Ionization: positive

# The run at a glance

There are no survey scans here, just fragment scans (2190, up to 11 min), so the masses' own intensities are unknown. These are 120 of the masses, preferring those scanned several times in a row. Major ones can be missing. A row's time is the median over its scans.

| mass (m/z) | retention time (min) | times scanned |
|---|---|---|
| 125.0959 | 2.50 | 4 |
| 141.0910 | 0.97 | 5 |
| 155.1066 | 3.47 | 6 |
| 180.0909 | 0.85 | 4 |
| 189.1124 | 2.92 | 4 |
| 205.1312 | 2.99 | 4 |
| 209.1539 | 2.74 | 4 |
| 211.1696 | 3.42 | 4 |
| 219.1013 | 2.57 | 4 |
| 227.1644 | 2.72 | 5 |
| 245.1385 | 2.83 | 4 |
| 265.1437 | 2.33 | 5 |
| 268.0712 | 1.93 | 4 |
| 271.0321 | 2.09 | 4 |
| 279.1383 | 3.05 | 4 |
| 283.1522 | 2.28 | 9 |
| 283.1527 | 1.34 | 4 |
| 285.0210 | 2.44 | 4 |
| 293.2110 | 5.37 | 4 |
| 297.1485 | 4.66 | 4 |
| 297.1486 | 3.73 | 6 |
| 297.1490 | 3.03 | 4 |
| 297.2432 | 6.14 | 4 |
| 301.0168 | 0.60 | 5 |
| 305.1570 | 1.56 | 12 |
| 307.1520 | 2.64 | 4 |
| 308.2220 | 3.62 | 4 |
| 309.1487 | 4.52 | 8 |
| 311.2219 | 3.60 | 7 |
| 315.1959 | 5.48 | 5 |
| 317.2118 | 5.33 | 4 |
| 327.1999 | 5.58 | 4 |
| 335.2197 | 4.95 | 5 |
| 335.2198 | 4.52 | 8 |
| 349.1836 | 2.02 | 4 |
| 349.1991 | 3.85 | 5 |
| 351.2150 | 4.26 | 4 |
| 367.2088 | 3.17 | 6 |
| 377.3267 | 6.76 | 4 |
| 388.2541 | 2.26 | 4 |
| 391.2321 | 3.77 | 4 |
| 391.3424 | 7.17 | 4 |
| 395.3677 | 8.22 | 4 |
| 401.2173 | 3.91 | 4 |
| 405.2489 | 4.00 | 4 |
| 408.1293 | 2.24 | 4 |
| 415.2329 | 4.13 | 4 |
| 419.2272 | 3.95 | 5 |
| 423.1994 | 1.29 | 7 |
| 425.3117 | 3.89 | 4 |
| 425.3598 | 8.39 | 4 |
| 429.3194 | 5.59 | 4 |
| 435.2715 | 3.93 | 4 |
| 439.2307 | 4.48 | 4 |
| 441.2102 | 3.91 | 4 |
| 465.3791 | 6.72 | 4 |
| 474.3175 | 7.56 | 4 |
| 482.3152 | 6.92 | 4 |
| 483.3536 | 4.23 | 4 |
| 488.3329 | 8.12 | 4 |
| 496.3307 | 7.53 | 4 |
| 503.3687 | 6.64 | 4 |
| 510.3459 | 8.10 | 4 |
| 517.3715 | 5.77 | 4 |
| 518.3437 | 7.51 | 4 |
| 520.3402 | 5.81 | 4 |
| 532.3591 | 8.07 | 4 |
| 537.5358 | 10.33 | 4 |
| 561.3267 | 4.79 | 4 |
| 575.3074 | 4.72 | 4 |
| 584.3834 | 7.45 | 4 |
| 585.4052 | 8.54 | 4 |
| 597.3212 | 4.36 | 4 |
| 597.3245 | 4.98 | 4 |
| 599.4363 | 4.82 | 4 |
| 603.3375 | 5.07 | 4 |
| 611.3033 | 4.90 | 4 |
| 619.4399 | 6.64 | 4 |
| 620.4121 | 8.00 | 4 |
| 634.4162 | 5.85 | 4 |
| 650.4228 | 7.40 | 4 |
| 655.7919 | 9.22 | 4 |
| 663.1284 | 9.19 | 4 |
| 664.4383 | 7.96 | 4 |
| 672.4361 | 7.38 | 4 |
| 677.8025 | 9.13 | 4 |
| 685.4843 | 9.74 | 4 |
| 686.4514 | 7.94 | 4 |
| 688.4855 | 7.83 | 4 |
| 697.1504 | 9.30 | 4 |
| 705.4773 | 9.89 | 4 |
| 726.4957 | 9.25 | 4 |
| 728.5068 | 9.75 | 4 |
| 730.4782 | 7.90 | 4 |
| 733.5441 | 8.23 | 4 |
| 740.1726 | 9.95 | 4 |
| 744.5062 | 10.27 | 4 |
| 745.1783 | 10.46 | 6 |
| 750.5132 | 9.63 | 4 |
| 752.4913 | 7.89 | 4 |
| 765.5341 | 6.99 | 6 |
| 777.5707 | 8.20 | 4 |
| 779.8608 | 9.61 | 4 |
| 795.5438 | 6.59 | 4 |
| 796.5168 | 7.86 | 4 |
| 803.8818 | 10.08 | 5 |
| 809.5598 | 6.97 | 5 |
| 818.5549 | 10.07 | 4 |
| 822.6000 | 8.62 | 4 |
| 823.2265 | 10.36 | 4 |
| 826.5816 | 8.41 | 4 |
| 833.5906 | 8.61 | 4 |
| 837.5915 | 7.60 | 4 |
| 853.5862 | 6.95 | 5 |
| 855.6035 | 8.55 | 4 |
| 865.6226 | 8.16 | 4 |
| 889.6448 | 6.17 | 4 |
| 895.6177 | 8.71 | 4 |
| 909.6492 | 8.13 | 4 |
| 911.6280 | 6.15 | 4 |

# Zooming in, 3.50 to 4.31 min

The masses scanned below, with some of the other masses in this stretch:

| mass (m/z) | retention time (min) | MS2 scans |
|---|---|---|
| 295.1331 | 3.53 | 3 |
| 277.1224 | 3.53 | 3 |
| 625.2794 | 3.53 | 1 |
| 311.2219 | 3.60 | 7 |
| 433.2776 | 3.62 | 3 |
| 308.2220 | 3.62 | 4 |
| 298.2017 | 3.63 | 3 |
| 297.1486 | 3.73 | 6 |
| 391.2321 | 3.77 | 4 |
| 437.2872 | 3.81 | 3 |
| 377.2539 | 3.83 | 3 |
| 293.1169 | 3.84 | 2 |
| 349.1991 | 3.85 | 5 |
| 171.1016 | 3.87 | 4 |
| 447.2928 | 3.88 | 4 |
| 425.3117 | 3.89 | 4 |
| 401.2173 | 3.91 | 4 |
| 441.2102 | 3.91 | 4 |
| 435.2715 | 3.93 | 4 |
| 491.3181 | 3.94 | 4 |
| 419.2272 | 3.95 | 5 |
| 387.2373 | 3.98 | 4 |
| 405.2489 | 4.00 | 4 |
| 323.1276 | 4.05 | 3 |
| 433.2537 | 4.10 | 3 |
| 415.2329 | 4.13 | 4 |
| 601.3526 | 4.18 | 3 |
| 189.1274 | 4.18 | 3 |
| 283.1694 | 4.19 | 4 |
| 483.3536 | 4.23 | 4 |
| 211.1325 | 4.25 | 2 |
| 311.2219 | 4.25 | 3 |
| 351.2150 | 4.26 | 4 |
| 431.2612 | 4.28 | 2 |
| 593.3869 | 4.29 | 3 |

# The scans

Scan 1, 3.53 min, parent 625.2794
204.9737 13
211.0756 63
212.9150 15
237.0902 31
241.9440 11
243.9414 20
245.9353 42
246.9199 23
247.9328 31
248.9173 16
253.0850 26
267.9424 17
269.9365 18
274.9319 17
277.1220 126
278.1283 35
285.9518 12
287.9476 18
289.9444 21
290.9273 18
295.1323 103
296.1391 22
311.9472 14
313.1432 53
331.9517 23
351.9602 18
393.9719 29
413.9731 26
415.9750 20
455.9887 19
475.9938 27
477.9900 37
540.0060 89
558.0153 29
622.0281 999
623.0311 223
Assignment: Ion formula C38H41O8+; adduct and structure open. This ion alone may not settle the call. Some main peaks are unassigned, so the spectrum may be mixed.

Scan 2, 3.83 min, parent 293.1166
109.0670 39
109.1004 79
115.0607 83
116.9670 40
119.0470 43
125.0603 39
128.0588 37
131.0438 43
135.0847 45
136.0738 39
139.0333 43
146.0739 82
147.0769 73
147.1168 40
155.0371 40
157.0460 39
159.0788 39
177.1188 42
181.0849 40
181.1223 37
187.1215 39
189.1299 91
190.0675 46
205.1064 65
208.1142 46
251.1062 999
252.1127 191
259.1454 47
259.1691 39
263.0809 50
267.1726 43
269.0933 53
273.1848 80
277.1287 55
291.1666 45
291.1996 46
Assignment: Tentative composition C19H17O3+. Confidence 0.57.
Annotated peaks:
251.1062 = C17H15O2+ (loss of C2H2O)
252.1127 = C17H16O2+•

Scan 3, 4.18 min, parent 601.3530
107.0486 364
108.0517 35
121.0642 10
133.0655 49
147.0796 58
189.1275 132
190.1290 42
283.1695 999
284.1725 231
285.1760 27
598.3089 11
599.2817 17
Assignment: Tentative composition C38H49O6+. Confidence 0.80.
Annotated peaks:
107.0486 = C7H7O+
133.0655 = C9H9O+
147.0796 = C10H11O+
189.1275 = C13H17O+
283.1695 = C19H23O2+

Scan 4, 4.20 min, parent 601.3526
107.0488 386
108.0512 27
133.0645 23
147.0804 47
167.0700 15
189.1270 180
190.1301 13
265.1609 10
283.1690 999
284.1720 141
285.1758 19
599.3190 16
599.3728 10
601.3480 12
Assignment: Tentative composition C38H49O6+. Confidence 0.80.
Annotated peaks:
107.0488 = C7H7O+
147.0804 = C10H11O+
189.1270 = C13H17O+
283.1690 = C19H23O2+
601.3480 = precursor

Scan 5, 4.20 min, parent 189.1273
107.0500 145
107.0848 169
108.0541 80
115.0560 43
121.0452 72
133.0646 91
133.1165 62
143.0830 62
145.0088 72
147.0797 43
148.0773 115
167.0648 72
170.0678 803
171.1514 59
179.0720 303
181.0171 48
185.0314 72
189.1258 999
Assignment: Tentative composition C13H17O+. Possibly formed in the source.

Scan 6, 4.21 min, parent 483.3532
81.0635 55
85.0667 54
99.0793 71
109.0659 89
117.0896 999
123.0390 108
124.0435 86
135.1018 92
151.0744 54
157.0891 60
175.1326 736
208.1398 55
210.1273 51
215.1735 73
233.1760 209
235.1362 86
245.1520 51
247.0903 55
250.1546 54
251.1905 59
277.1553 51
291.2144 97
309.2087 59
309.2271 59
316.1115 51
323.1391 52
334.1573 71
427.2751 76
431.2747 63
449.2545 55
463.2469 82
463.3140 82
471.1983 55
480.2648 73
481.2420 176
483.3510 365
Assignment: Ion formula C24H51O9+; adduct and structure open.

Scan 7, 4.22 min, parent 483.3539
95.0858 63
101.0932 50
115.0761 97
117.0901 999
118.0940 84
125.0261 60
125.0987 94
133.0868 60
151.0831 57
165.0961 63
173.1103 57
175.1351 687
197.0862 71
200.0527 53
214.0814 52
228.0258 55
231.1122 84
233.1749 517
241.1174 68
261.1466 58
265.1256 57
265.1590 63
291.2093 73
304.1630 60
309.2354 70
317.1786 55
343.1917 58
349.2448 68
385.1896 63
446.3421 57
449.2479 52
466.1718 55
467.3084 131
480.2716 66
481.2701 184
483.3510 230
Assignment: [M+H]+ of C24H50O9, probably PPG (8), CC(O)COC(C)COC(C)COC(C)COC(C)COC(C)COC(C)COC(C)CO. Confidence 0.81. Class: Organooxygen compounds.
Annotated peaks:
95.0858 = C7H11+
117.0901 = C6H13O2+
233.1749 = C12H25O4+
483.3510 = precursor
Structure candidates for C24H50O9 [M+H]+, most likely first:
PPG (8), CC(O)COC(C)COC(C)COC(C)COC(C)COC(C)COC(C)COC(C)CO (0.81)
not listed (0.19)

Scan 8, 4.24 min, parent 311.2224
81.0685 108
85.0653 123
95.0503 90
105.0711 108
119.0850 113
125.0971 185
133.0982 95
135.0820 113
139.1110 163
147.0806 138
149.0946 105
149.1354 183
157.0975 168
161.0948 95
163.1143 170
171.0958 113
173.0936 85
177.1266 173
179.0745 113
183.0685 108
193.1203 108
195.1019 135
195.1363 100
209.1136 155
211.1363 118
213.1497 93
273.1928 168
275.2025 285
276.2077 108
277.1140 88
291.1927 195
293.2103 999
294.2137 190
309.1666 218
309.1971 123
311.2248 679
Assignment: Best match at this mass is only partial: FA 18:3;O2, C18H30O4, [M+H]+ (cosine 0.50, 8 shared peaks). Ranked ion formulas (unconfirmed): C18H31O4+ 0.80. Under C18H31O4+: fragments: 293.2103 C18H29O3+, 195.1019 C11H15O3+, 177.1266 C12H17O+, 161.0948 C11H13O+, 147.0806 C10H11O+, 139.1110 C9H15O+, 119.0850 C9H11+, 85.0653 C5H9O+. Losses from the precursor: H2O to 293.2103.

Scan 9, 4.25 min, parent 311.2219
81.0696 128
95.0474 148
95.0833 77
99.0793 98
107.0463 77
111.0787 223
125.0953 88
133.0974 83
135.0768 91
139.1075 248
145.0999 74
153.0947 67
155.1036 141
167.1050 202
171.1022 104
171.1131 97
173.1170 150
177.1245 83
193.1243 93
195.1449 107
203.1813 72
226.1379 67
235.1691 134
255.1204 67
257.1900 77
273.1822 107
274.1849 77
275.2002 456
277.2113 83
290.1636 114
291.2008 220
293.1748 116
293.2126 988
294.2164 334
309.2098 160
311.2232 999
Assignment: Losses from the precursor: 2 H2O to 275.2002. Fragments with one fitting formula: 173.1170 C9H17O3+, 81.0696 C6H9+.

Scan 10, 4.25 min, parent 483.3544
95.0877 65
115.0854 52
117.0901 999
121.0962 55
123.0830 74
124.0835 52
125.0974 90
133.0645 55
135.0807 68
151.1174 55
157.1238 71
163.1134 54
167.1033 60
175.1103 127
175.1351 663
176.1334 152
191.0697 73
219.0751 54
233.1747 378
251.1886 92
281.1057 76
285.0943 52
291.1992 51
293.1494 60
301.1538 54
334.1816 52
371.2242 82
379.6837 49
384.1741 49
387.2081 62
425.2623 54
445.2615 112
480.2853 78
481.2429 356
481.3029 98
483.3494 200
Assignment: [M+H]+ of C24H50O9, probably PPG (8), CC(O)COC(C)COC(C)COC(C)COC(C)COC(C)COC(C)COC(C)CO. This scan alone may not settle the call. Confidence 0.78.
Annotated peaks:
117.0901 = C6H13O2+
133.0645 = C9H9O+
135.0807 = C9H11O+
175.1103 = C12H15O+
191.0697 = C11H11O3+
233.1747 = C12H25O4+
483.3494 = precursor
Structure candidates for C24H50O9 [M+H]+, most likely first:
PPG (8), CC(O)COC(C)COC(C)COC(C)COC(C)COC(C)COC(C)COC(C)CO (0.78)
CC(O)COC(C)COC(C)COC(C)COCC(C)OCC(C)OCC(C)OCC(C)O (0.04)
not listed (0.18)

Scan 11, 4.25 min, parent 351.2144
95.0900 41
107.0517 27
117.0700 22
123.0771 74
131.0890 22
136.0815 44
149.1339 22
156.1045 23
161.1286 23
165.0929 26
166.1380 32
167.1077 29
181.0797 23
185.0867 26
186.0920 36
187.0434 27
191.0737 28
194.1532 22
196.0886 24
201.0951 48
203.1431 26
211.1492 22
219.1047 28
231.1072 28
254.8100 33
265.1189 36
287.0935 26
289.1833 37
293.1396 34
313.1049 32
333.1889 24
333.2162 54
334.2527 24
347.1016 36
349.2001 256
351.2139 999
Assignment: Tentative composition C18H32NaO5+. This scan alone may not settle the call.

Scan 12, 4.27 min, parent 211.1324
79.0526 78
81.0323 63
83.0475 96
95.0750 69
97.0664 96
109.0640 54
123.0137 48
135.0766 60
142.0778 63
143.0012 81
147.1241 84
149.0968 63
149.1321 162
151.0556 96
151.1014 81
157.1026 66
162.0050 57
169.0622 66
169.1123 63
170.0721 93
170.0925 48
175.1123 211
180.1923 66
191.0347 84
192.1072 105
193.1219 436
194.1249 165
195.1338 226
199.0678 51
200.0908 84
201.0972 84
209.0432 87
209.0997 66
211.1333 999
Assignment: Ion formula C12H19O3+; adduct and structure open.

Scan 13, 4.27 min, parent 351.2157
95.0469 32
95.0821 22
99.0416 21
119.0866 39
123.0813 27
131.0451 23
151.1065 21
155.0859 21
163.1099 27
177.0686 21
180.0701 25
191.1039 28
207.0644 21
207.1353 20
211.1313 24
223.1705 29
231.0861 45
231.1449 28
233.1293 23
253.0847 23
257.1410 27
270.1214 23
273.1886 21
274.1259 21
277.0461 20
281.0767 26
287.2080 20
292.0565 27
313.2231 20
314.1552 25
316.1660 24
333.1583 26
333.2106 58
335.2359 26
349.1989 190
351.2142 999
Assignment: Tentative composition C20H31O5+. This scan alone may not settle the call.

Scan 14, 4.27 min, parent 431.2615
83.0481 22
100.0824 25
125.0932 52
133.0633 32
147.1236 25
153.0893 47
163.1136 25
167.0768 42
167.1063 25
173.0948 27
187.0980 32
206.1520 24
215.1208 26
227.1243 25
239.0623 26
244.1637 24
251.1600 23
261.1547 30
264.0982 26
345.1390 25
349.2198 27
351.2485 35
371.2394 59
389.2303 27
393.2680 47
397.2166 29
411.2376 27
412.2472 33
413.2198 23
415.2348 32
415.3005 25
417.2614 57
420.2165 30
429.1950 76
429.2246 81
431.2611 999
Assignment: Losses from the precursor: C2H4O2 to 371.2394. Fragments with one fitting formula: 147.1236 C5H15N4O+.

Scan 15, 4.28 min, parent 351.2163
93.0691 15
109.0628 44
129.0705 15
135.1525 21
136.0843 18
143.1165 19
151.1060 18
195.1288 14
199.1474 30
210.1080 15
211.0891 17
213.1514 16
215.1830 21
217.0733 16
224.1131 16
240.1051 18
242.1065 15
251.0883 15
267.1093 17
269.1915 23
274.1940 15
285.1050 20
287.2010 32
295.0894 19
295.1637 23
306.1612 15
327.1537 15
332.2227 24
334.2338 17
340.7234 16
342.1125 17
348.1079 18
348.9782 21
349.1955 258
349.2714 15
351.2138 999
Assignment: Ion formula C20H31O5+; adduct and structure open. This scan alone may not settle the call.

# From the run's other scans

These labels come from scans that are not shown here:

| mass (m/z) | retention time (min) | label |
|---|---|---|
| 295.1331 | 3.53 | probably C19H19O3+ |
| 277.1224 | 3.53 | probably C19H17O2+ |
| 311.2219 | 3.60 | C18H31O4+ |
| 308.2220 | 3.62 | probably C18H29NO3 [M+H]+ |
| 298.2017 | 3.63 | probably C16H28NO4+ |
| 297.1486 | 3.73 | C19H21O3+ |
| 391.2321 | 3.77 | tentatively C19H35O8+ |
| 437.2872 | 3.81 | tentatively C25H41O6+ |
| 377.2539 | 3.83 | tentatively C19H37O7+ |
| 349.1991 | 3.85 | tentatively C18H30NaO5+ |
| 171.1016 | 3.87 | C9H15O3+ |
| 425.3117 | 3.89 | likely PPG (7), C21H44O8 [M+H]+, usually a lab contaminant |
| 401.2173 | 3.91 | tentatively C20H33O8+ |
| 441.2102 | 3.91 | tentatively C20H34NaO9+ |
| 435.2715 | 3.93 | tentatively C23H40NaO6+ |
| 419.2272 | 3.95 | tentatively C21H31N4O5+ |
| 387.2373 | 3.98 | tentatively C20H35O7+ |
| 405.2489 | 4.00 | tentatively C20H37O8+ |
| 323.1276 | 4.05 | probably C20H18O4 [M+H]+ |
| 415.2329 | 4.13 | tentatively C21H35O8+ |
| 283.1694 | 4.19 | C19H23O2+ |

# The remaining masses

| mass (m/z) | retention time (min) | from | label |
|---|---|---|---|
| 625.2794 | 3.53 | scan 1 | probably C38H41O8+ (the spectrum may be mixed) |
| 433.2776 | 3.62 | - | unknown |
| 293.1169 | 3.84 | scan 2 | tentatively C19H17O3+ |
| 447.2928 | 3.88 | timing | probably [M+Na]+ of the molecule that gives 425.3117 (likely PPG (7)), usually a lab contaminant |
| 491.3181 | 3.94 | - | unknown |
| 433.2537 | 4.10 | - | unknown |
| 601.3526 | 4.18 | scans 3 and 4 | tentatively C38H49O6+ |
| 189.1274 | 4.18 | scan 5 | tentatively C13H17O+ |
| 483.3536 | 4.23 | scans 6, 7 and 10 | likely PPG (8), C24H50O9 [M+H]+, usually a lab contaminant |
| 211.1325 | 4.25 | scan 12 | probably C12H19O3+ |
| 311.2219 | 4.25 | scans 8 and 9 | unknown |
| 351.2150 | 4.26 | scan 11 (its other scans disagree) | tentatively C18H32NaO5+ |
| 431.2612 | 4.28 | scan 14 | unknown |
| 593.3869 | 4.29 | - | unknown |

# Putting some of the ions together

- At 3.89 min, 2 masses probably come from one molecule, likely PPG (7) (C21H44O8), usually a lab contaminant: 425.3117 [M+H]+ and 447.2928 [M+Na]+.